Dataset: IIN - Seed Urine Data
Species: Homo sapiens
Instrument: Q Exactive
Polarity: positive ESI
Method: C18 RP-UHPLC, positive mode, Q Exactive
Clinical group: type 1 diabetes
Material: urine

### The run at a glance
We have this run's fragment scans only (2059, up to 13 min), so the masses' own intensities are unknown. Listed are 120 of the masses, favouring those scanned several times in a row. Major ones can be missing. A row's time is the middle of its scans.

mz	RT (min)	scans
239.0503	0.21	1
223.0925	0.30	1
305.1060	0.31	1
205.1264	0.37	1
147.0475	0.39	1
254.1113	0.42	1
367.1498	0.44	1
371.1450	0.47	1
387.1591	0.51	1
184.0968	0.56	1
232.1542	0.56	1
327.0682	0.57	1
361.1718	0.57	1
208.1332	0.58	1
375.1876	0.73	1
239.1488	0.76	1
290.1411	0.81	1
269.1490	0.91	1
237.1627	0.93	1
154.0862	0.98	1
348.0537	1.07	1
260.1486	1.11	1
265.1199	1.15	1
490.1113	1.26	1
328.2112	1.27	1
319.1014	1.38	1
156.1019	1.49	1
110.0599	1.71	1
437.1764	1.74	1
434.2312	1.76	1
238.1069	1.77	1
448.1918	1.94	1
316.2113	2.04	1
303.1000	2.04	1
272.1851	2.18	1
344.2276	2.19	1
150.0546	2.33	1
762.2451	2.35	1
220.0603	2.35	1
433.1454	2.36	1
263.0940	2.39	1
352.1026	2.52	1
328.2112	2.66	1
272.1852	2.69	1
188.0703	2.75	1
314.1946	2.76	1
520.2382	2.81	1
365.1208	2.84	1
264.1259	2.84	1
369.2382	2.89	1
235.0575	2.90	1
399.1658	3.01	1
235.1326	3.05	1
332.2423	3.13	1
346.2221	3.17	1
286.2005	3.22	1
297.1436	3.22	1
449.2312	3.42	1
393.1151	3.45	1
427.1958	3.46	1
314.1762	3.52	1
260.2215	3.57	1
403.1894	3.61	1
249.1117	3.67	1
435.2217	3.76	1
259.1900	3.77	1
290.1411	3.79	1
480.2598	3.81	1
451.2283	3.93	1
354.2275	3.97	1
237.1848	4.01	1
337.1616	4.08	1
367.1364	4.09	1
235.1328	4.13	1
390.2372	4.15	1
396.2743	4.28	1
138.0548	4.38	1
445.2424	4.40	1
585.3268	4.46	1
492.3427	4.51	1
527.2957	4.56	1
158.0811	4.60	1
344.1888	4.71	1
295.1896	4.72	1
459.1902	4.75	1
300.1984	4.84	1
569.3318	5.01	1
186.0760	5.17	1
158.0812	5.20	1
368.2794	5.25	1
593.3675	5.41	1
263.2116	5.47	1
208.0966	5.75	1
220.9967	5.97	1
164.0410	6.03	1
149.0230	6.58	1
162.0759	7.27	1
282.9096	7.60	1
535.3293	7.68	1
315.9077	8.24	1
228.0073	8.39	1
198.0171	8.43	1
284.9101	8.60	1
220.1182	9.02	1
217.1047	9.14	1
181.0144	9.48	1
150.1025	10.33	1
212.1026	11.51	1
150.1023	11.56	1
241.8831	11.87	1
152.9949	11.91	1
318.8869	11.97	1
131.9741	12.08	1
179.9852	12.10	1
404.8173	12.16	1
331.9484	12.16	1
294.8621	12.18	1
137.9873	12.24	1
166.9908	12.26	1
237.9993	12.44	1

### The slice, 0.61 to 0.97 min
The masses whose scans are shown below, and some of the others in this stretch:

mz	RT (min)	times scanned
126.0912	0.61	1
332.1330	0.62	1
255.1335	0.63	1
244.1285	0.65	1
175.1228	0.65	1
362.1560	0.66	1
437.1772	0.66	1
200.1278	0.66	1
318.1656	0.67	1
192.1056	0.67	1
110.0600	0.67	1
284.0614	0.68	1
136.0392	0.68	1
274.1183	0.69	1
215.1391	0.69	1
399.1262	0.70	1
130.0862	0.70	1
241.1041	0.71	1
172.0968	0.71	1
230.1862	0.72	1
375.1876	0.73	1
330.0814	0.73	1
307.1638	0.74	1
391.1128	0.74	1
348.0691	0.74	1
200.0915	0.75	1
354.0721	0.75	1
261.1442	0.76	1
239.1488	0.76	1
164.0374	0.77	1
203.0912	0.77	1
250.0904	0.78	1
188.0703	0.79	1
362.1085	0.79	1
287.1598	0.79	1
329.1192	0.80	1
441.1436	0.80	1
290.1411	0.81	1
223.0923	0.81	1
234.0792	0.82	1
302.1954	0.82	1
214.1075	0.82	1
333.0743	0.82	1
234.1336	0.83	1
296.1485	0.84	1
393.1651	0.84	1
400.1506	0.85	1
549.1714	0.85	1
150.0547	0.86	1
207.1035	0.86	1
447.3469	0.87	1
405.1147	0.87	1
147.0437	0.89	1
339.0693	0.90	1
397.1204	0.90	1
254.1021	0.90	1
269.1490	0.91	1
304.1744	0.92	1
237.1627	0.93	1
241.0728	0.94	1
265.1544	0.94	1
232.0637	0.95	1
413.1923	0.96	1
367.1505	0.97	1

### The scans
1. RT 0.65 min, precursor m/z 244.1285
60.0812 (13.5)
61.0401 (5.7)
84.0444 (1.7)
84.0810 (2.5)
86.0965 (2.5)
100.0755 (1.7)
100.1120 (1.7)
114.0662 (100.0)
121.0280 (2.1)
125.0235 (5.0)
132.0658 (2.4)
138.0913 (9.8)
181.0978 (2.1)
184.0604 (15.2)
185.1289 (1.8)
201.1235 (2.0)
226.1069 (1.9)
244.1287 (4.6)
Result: Best ion formula, uncertain: C10H18N3O4+. This ion alone may not settle the call.
Annotated peaks:
  244.1287 = C10H18N3O4+ precursor
  184.0604 = C8H10NO4+
  138.0913 = C8H12NO+
  125.0235 = C6H5O3+
  114.0662 = C4H8N3O+
  60.0812 = C3H10N+

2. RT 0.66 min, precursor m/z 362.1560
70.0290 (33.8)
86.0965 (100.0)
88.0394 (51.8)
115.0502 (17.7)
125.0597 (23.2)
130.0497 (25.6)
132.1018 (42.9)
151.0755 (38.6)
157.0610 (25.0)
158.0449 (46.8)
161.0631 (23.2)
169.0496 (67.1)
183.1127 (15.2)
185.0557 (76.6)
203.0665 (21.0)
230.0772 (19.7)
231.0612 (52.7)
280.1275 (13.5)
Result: Ion C14H24N3O8+, likely [M+H]+ of C14H23N3O8; structure open. Likely class: Polypeptides.
Possible structures for C14H23N3O8 [M+H]+ (probability):
  Asp-Asp-Ile, CCC(C)C(NC(=O)C(CC(=O)O)NC(=O)C(N)CC(=O)O)C(=O)O (13%)
  Asp-Asp-Leu, CC(C)CC(NC(=O)C(CC(=O)O)NC(=O)C(N)CC(=O)O)C(=O)O (11%)
  other (76%)
Annotated peaks:
  231.0612 = C8H11N2O6+
  230.0772 = C8H12N3O5+
  203.0665 = C7H11N2O5+
  185.0557 = C7H9N2O4+
  183.1127 = C9H15N2O2+
  169.0496 = C8H9O4+
  158.0449 = C6H8NO4+
  157.0610 = C6H9N2O3+
  151.0755 = C9H11O2+
  132.1018 = C6H14NO2+
  130.0497 = C5H8NO3+
  125.0597 = C7H9O2+
  115.0502 = C4H7N2O2+
  88.0394 = C3H6NO2+
  86.0965 = C5H12N+
  70.0290 = C3H4NO+

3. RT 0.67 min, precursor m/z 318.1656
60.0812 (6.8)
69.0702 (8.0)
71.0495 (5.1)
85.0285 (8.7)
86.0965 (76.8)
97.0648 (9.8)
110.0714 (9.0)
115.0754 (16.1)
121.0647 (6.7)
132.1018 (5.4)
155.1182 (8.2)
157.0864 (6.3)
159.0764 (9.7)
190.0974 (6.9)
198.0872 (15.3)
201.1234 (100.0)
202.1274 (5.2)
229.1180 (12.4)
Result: Ion C13H24N3O6+, likely [M+H]+ of C13H23N3O6; structure open.
Annotated peaks:
  229.1180 = C10H17N2O4+
  201.1234 = C9H17N2O3+
  198.0872 = C8H12N3O3+
  190.0974 = C10H12N3O+
  159.0764 = C6H11N2O3+
  157.0864 = C8H13O3+
  155.1182 = C8H15N2O+
  132.1018 = C6H14NO2+
  121.0647 = C8H9O+
  115.0754 = C6H11O2+
  110.0714 = C5H8N3+
  97.0648 = C6H9O+
  86.0965 = C5H12N+
  85.0285 = C4H5O2+
  71.0495 = C4H7O+
  69.0702 = C5H9+
  60.0812 = C3H10N+

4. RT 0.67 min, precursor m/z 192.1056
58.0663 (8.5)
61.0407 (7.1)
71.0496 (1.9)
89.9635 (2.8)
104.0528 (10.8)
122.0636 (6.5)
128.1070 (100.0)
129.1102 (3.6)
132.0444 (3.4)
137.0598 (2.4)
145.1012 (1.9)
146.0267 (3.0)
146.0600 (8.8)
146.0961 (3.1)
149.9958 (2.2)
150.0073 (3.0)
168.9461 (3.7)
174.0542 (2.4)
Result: Ion C8H18NO2S+, likely [M+H]+ of C8H17NO2S; structure open.
Annotated peaks:
  128.1070 = C7H14NO+
  122.0636 = C4H12NOS+
  104.0528 = C4H10NS+

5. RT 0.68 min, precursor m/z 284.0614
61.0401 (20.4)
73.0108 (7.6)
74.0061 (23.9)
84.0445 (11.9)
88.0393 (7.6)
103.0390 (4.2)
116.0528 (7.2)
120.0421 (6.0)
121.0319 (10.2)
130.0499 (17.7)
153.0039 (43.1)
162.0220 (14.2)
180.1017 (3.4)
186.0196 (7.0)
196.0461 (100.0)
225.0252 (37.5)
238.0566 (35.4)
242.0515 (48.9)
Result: Ion C9H18NO5S2+, likely [M+H]+ of C9H17NO5S2; structure open. Likely class: Carboxylic acids and derivatives.
Possible structures for C9H17NO5S2 [M+H]+ (probability):
  CC(=O)NC(CSCCCS(C)(=O)=O)C(=O)O (in silico) (13%)
  2-acetamido-3-(2-ethylsulfonylethylsulfanyl)propanoic acid, CCS(=O)(=O)CCSCC(NC(C)=O)C(=O)O (6%)
  other (81%)
Annotated peaks:
  242.0515 = C7H16NO4S2+
  238.0566 = C8H16NO3S2+
  225.0252 = C7H13O4S2+
  196.0461 = C6H14NO2S2+
  162.0220 = C5H8NO3S+
  153.0039 = C4H9O2S2+
  130.0499 = C5H8NO3+
  121.0319 = C4H9O2S+
  116.0528 = C5H10NS+
  103.0390 = C4H7O3+
  88.0393 = C3H6NO2+
  84.0445 = C4H6NO+
  74.0061 = C2H4NS+
  73.0108 = C3H5S+

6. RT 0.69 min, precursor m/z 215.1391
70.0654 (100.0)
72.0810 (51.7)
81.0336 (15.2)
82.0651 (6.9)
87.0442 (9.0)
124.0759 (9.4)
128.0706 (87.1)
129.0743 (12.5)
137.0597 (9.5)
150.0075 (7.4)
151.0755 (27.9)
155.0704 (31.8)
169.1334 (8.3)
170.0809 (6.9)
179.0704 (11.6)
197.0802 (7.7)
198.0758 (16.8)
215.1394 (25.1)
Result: Ion C10H19N2O3+, likely [M+H]+ of C10H18N2O3; structure open. Likely class: Carboxylic acids and derivatives.
Annotated peaks:
  215.1394 = C10H19N2O3+ precursor
  170.0809 = C8H12NO3+
  169.1334 = C9H17N2O+
  155.0704 = C8H11O3+
  151.0755 = C9H11O2+
  137.0597 = C8H9O2+
  128.0706 = C6H10NO2+
  124.0759 = C7H10NO+
  87.0442 = C4H7O2+
  82.0651 = C5H8N+
  81.0336 = C5H5O+
  72.0810 = C4H10N+
  70.0654 = C4H8N+

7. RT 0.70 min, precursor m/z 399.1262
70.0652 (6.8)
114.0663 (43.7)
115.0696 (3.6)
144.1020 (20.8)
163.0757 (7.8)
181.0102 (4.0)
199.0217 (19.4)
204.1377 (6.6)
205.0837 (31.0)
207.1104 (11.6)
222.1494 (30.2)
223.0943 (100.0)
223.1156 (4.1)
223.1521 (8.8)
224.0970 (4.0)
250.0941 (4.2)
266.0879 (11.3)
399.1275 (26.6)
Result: Mass differences fit C6H8O6 to 223.0943. Low-mass fragments fit 144.1020 C7H14NO2+, 70.0652 C4H8N+.

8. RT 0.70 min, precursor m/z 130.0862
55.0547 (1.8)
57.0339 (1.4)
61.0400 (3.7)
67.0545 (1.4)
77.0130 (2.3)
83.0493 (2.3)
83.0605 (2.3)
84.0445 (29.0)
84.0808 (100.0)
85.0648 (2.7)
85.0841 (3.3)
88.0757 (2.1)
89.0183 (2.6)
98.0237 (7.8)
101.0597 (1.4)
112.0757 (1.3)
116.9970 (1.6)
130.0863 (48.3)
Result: Ion C6H12NO2+, likely [M+H]+ of C6H11NO2; structure open. Likely class: Carboxylic acids and derivatives.
Possible structures for C6H11NO2 [M+H]+ (probability):
  Pipecolic acid, O=C(O)C1CCCCN1 (17%)
  other (83%)
Annotated peaks:
  130.0863 = C6H12NO2+ precursor
  84.0808 = C5H10N+
  84.0445 = C4H6NO+

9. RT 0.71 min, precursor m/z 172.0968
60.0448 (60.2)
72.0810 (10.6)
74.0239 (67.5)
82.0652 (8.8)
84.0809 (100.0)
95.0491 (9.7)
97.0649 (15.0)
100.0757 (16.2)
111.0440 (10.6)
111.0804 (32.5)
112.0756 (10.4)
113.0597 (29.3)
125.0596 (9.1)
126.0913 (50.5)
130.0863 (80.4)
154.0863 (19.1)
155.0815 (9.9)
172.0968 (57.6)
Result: Ion C8H14NO3+, likely [M+H]+ of C8H13NO3; structure open.
Annotated peaks:
  172.0968 = C8H14NO3+ precursor
  154.0863 = C8H12NO2+
  130.0863 = C6H12NO2+
  126.0913 = C7H12NO+
  125.0596 = C7H9O2+
  113.0597 = C6H9O2+
  112.0756 = C6H10NO+
  111.0804 = C7H11O+
  111.0440 = C6H7O2+
  100.0757 = C5H10NO+
  97.0649 = C6H9O+
  95.0491 = C6H7O+
  84.0809 = C5H10N+
  82.0652 = C5H8N+
  74.0239 = C2H4NO2+
  72.0810 = C4H10N+
  60.0448 = C2H6NO+

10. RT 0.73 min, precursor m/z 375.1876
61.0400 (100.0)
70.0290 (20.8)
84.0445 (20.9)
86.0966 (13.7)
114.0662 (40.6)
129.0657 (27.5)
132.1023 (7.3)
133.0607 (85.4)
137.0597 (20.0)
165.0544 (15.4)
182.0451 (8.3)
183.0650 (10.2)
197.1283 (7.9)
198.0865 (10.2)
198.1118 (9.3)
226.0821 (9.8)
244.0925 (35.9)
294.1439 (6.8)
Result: Ion C15H27N4O7+, likely [M+H]+ of C15H26N4O7; structure open. A better scan would help confirm this.
Annotated peaks:
  294.1439 = C14H20N3O4+
  244.0925 = C9H14N3O5+
  226.0821 = C9H12N3O4+
  198.1118 = C10H16NO3+
  198.0865 = C8H12N3O3+
  197.1283 = C10H17N2O2+
  183.0650 = C9H11O4+
  182.0451 = C8H8NO4+
  165.0544 = C9H9O3+
  137.0597 = C8H9O2+
  133.0607 = C4H9N2O3+
  132.1023 = C6H14NO2+
  129.0657 = C5H9N2O2+
  114.0662 = C4H8N3O+
  86.0966 = C5H12N+
  84.0445 = C4H6NO+
  70.0290 = C3H4NO+

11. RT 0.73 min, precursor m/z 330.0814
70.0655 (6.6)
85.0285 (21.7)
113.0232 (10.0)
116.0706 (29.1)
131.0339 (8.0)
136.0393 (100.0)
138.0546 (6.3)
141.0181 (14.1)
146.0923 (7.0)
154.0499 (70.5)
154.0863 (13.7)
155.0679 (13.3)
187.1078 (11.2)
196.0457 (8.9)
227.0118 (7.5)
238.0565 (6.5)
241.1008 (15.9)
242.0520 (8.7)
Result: Ion C13H16NO9+, likely [M+H]+ of C13H15NO9; structure open. Likely class: Organooxygen compounds.
Annotated peaks:
  238.0565 = C7H12NO8+
  196.0457 = C5H10NO7+
  154.0863 = C8H12NO2+
  154.0499 = C7H8NO3+
  141.0181 = C6H5O4+
  138.0546 = C7H8NO2+
  136.0393 = C7H6NO2+
  131.0339 = C5H7O4+
  116.0706 = C5H10NO2+
  113.0232 = C5H5O3+
  85.0285 = C4H5O2+
  70.0655 = C4H8N+

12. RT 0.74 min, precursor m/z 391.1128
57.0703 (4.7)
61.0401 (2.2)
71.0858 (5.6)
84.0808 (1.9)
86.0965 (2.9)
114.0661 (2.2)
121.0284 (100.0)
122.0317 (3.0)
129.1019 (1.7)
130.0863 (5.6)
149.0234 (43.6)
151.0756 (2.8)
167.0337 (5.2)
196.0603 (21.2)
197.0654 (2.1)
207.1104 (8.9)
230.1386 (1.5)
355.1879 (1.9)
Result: Ion formula C18H19N2O8+; adduct and structure open.
Annotated peaks:
  196.0603 = C9H10NO4+
  167.0337 = C8H7O4+
  149.0234 = C8H5O3+
  130.0863 = C6H12NO2+
  121.0284 = C7H5O2+
  71.0858 = C5H11+
  57.0703 = C4H9+

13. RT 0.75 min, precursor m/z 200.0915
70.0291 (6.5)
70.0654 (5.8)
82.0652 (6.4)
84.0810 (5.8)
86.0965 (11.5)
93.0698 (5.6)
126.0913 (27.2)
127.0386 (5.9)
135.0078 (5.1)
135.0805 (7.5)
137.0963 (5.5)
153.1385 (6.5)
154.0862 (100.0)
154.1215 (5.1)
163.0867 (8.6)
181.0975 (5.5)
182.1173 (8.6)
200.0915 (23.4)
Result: Ion C9H14NO4+, likely [M+H]+ of C9H13NO4; structure open.
Annotated peaks:
  200.0915 = C9H14NO4+ precursor
  154.0862 = C8H12NO2+
  127.0386 = C6H7O3+
  126.0913 = C7H12NO+
  93.0698 = C7H9+
  86.0965 = C5H12N+
  84.0810 = C5H10N+
  82.0652 = C5H8N+
  70.0654 = C4H8N+
  70.0291 = C3H4NO+

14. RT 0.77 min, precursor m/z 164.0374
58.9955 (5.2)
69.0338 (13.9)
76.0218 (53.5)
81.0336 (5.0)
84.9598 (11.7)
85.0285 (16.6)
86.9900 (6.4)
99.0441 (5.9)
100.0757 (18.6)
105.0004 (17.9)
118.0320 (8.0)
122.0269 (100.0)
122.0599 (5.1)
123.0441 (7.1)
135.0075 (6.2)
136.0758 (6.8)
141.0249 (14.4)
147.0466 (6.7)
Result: Ion formula C5H10NO3S+; adduct and structure open. Likely class: Carboxylic acids and derivatives.
Annotated peaks:
  122.0269 = C3H8NO2S+
  118.0320 = C4H8NOS+
  105.0004 = C3H5O2S+
  100.0757 = C5H10NO+
  99.0441 = C5H7O2+
  86.9900 = C3H3OS+
  85.0285 = C4H5O2+
  81.0336 = C5H5O+
  76.0218 = C2H6NS+
  69.0338 = C4H5O+
  58.9955 = C2H3S+

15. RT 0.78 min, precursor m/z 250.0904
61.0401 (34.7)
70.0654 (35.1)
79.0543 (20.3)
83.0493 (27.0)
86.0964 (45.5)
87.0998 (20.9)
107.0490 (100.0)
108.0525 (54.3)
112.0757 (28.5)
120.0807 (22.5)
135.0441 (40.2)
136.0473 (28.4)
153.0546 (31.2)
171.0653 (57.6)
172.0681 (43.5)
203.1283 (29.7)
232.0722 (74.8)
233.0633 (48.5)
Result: Mass differences fit NH3 to 233.0633. Low-mass fragments fit 120.0807 C8H10N+, 112.0757 C6H10NO+, 107.0490 C7H7O+, 86.0964 C5H12N+, 83.0493 C5H7O+, 79.0543 C6H7+, 70.0654 C4H8N+.

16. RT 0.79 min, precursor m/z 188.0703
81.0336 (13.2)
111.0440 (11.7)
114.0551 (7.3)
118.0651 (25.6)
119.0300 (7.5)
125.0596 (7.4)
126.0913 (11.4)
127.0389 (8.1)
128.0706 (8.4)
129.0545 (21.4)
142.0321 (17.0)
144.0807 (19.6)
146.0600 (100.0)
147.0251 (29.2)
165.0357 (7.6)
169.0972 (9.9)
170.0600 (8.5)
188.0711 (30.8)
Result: Ion formula C11H10NO2+; adduct and structure open. Possibly formed in the source.
Annotated peaks:
  188.0711 = C11H10NO2+ precursor
  170.0600 = C11H8NO+
  146.0600 = C9H8NO+
  144.0807 = C10H10N+
  118.0651 = C8H8N+
  111.0440 = C6H7O2+
  81.0336 = C5H5O+

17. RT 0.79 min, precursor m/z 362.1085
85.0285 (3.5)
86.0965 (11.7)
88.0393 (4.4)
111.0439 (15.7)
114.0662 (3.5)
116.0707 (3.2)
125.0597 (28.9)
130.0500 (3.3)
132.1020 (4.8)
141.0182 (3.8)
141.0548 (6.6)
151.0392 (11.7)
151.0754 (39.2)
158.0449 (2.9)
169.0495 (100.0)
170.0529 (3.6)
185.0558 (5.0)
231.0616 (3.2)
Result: Ion C14H20NO10+, likely [M+NH4]+ of C14H16O10; structure open.
Annotated peaks:
  169.0495 = C8H9O4+
  151.0754 = C9H11O2+
  151.0392 = C8H7O3+
  141.0548 = C7H9O3+
  125.0597 = C7H9O2+
  111.0439 = C6H7O2+

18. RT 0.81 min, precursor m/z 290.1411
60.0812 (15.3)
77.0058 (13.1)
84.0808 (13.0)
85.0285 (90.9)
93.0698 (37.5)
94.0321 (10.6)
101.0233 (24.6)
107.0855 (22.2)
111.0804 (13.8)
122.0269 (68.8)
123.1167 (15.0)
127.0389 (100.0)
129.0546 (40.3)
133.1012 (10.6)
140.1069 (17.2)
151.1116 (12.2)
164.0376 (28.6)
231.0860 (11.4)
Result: Formula candidates: C13H24NO4S+, score 0.86. If right, neutral C13H23NO4S, [M+H]+. If C13H24NO4S+: assigned ions: 164.0376 C5H10NO3S+, 151.1116 C10H15O+, 140.1069 C8H14NO+, 133.1012 C10H13+, 129.0546 C6H9O3+, 127.0389 C6H7O3+, 123.1167 C9H15+, 122.0269 C3H8NO2S+, 111.0804 C7H11O+, 107.0855 C8H11+, 101.0233 C4H5O3+, 94.0321 C2H8NOS+, 93.0698 C7H9+, 85.0285 C4H5O2+, 84.0808 C5H10N+, 77.0058 C2H5OS+, 60.0812 C3H10N+.

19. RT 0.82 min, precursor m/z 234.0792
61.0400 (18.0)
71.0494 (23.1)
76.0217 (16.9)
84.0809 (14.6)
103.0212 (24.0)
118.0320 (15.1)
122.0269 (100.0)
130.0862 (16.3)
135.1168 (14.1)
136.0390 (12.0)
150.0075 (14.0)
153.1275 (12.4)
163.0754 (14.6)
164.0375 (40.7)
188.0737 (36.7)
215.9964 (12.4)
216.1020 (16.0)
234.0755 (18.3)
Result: Ion C9H16NO4S+, likely [M+H]+ of C9H15NO4S; structure open. Likely class: Carboxylic acids and derivatives.
Annotated peaks:
  188.0737 = C8H14NO2S+
  164.0375 = C5H10NO3S+
  136.0390 = C7H6NO2+
  130.0862 = C6H12NO2+
  122.0269 = C3H8NO2S+
  118.0320 = C4H8NOS+
  103.0212 = C4H7OS+
  84.0809 = C5H10N+
  76.0217 = C2H6NS+
  71.0494 = C4H7O+

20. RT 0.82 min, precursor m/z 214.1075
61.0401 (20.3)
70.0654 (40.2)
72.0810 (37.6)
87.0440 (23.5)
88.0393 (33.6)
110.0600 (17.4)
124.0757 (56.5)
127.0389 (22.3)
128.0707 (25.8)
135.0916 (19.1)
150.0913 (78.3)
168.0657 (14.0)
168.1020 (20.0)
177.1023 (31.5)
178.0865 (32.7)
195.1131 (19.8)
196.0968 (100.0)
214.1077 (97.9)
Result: Ion C10H16NO4+, likely [M+H]+ of C10H15NO4; structure open.
Annotated peaks:
  214.1077 = C10H16NO4+ precursor
  196.0968 = C10H14NO3+
  178.0865 = C10H12NO2+
  168.1020 = C9H14NO2+
  168.0657 = C8H10NO3+
  150.0913 = C9H12NO+
  128.0707 = C6H10NO2+
  127.0389 = C6H7O3+
  124.0757 = C7H10NO+
  110.0600 = C6H8NO+
  88.0393 = C3H6NO2+
  87.0440 = C4H7O2+
  72.0810 = C4H10N+
  70.0654 = C4H8N+

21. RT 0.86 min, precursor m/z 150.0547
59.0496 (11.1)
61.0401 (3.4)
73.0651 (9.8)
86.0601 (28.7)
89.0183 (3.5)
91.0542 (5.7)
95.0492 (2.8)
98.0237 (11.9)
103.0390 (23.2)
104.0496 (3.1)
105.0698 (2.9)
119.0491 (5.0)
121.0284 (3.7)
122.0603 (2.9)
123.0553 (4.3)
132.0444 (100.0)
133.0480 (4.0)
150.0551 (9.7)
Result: Ion formula C8H8NO2+; adduct and structure open.
Annotated peaks:
  150.0551 = C8H8NO2+ precursor
  132.0444 = C8H6NO+
  98.0237 = C4H4NO2+
  91.0542 = C7H7+

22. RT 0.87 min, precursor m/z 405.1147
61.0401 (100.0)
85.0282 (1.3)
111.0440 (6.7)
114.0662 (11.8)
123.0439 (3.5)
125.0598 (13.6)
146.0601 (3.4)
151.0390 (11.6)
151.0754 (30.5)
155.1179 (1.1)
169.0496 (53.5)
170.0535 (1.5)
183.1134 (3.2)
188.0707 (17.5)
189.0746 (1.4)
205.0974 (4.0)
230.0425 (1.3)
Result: Best ion formula, uncertain: C18H22NaO9+. This ion alone may not settle the call.

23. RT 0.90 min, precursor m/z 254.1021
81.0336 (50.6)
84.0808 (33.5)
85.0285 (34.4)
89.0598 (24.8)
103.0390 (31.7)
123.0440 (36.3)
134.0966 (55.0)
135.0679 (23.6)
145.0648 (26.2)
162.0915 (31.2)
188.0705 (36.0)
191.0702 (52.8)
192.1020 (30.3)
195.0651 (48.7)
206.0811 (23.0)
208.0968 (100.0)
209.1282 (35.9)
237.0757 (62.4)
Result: Ion formula C12H16NO5+; adduct and structure open. Likely class: Carboxylic acids and derivatives.
Annotated peaks:
  237.0757 = C12H13O5+
  208.0968 = C11H14NO3+
  206.0811 = C11H12NO3+
  195.0651 = C10H11O4+
  192.1020 = C11H14NO2+
  191.0702 = C11H11O3+
  188.0705 = C11H10NO2+
  162.0915 = C10H12NO+
  145.0648 = C10H9O+
  135.0679 = C8H9NO+•
  134.0966 = C9H12N+
  123.0440 = C7H7O2+
  103.0390 = C4H7O3+
  89.0598 = C4H9O2+
  85.0285 = C4H5O2+
  84.0808 = C5H10N+
  81.0336 = C5H5O+

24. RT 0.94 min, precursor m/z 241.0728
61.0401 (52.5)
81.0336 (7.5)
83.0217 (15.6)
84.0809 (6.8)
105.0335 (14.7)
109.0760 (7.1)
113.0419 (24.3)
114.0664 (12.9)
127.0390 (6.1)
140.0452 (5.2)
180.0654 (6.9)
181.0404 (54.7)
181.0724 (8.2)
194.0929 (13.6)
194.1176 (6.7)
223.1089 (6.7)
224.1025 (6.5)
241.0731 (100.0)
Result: Low-mass fragments fit 109.0760 C6H9N2+, 84.0809 C5H10N+, 81.0336 C5H5O+.

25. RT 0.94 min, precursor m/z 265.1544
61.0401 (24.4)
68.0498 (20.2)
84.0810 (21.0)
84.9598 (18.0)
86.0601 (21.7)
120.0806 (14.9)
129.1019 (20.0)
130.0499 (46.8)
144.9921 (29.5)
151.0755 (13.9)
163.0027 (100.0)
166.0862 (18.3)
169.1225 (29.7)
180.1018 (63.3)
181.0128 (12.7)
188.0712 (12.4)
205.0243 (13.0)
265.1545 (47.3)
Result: Best ion formula, uncertain: C14H21N2O3+. The call may need more than this one scan.
Annotated peaks:
  265.1545 = C14H21N2O3+ precursor
  188.0712 = C11H10NO2+
  180.1018 = C10H14NO2+
  169.1225 = C10H17O2+
  166.0862 = C9H12NO2+
  151.0755 = C9H11O2+
  130.0499 = C5H8NO3+
  129.1019 = C6H13N2O+
  120.0806 = C8H10N+
  86.0601 = C4H8NO+
  84.0810 = C5H10N+
  68.0498 = C4H6N+

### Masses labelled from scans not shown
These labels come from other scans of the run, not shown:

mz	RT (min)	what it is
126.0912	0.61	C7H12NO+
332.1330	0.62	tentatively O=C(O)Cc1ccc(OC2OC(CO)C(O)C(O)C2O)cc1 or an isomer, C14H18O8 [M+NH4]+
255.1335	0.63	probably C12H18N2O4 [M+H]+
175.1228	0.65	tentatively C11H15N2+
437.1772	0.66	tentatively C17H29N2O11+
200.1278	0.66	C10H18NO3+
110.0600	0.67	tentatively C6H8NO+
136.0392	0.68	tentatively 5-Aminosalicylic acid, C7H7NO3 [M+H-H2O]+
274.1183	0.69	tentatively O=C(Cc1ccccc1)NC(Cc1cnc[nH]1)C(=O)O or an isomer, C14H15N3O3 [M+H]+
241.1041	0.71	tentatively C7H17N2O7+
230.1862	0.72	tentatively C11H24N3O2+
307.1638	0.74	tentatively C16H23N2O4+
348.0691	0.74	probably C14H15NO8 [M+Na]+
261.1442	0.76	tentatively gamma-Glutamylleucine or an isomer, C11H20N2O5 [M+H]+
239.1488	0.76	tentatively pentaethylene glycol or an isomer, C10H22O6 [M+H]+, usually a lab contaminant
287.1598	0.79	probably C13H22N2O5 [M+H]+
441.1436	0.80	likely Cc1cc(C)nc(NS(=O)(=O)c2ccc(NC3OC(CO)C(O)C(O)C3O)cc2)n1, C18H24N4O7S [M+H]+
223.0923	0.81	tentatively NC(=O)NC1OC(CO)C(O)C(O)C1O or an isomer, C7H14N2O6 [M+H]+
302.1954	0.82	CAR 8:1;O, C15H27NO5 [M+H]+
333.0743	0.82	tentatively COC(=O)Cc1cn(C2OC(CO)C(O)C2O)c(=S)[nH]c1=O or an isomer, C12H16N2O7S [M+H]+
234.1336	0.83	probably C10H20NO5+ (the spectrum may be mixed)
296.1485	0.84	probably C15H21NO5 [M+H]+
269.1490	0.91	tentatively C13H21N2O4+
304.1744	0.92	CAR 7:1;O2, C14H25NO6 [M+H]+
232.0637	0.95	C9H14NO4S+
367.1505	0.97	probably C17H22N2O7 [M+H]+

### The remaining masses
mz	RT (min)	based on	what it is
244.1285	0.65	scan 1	tentatively C10H18N3O4+
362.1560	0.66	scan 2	probably C14H23N3O8 [M+H]+
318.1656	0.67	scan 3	probably C13H23N3O6 [M+H]+
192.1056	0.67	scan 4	probably C8H17NO2S [M+H]+
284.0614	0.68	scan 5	probably C9H17NO5S2 [M+H]+
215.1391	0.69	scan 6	probably C10H18N2O3 [M+H]+
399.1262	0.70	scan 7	no label
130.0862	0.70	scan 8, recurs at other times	probably C6H11NO2 [M+H]+ (perhaps background, or a peak's tail)
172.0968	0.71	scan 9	probably C8H13NO3 [M+H]+
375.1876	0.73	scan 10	probably C15H26N4O7 [M+H]+
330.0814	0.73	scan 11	probably C13H15NO9 [M+H]+
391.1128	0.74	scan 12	C18H19N2O8+
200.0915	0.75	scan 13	probably C9H13NO4 [M+H]+
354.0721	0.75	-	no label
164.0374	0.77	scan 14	C5H10NO3S+
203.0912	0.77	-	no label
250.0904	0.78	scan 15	no label
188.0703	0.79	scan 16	C11H10NO2+
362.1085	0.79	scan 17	probably C14H16O10 [M+NH4]+
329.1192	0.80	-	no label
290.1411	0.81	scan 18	no label
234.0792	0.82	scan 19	probably C9H15NO4S [M+H]+
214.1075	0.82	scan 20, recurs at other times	probably C10H15NO4 [M+H]+ (perhaps background, or a peak's tail)
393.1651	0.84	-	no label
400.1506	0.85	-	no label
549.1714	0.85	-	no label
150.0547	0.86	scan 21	C8H8NO2+
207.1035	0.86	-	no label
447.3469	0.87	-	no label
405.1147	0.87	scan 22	tentatively C18H22NaO9+
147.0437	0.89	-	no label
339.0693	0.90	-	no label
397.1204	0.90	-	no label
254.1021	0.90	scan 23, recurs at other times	C12H16NO5+ (perhaps background, or a peak's tail)
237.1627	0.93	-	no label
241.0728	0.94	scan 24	no label
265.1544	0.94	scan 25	tentatively C14H21N2O3+
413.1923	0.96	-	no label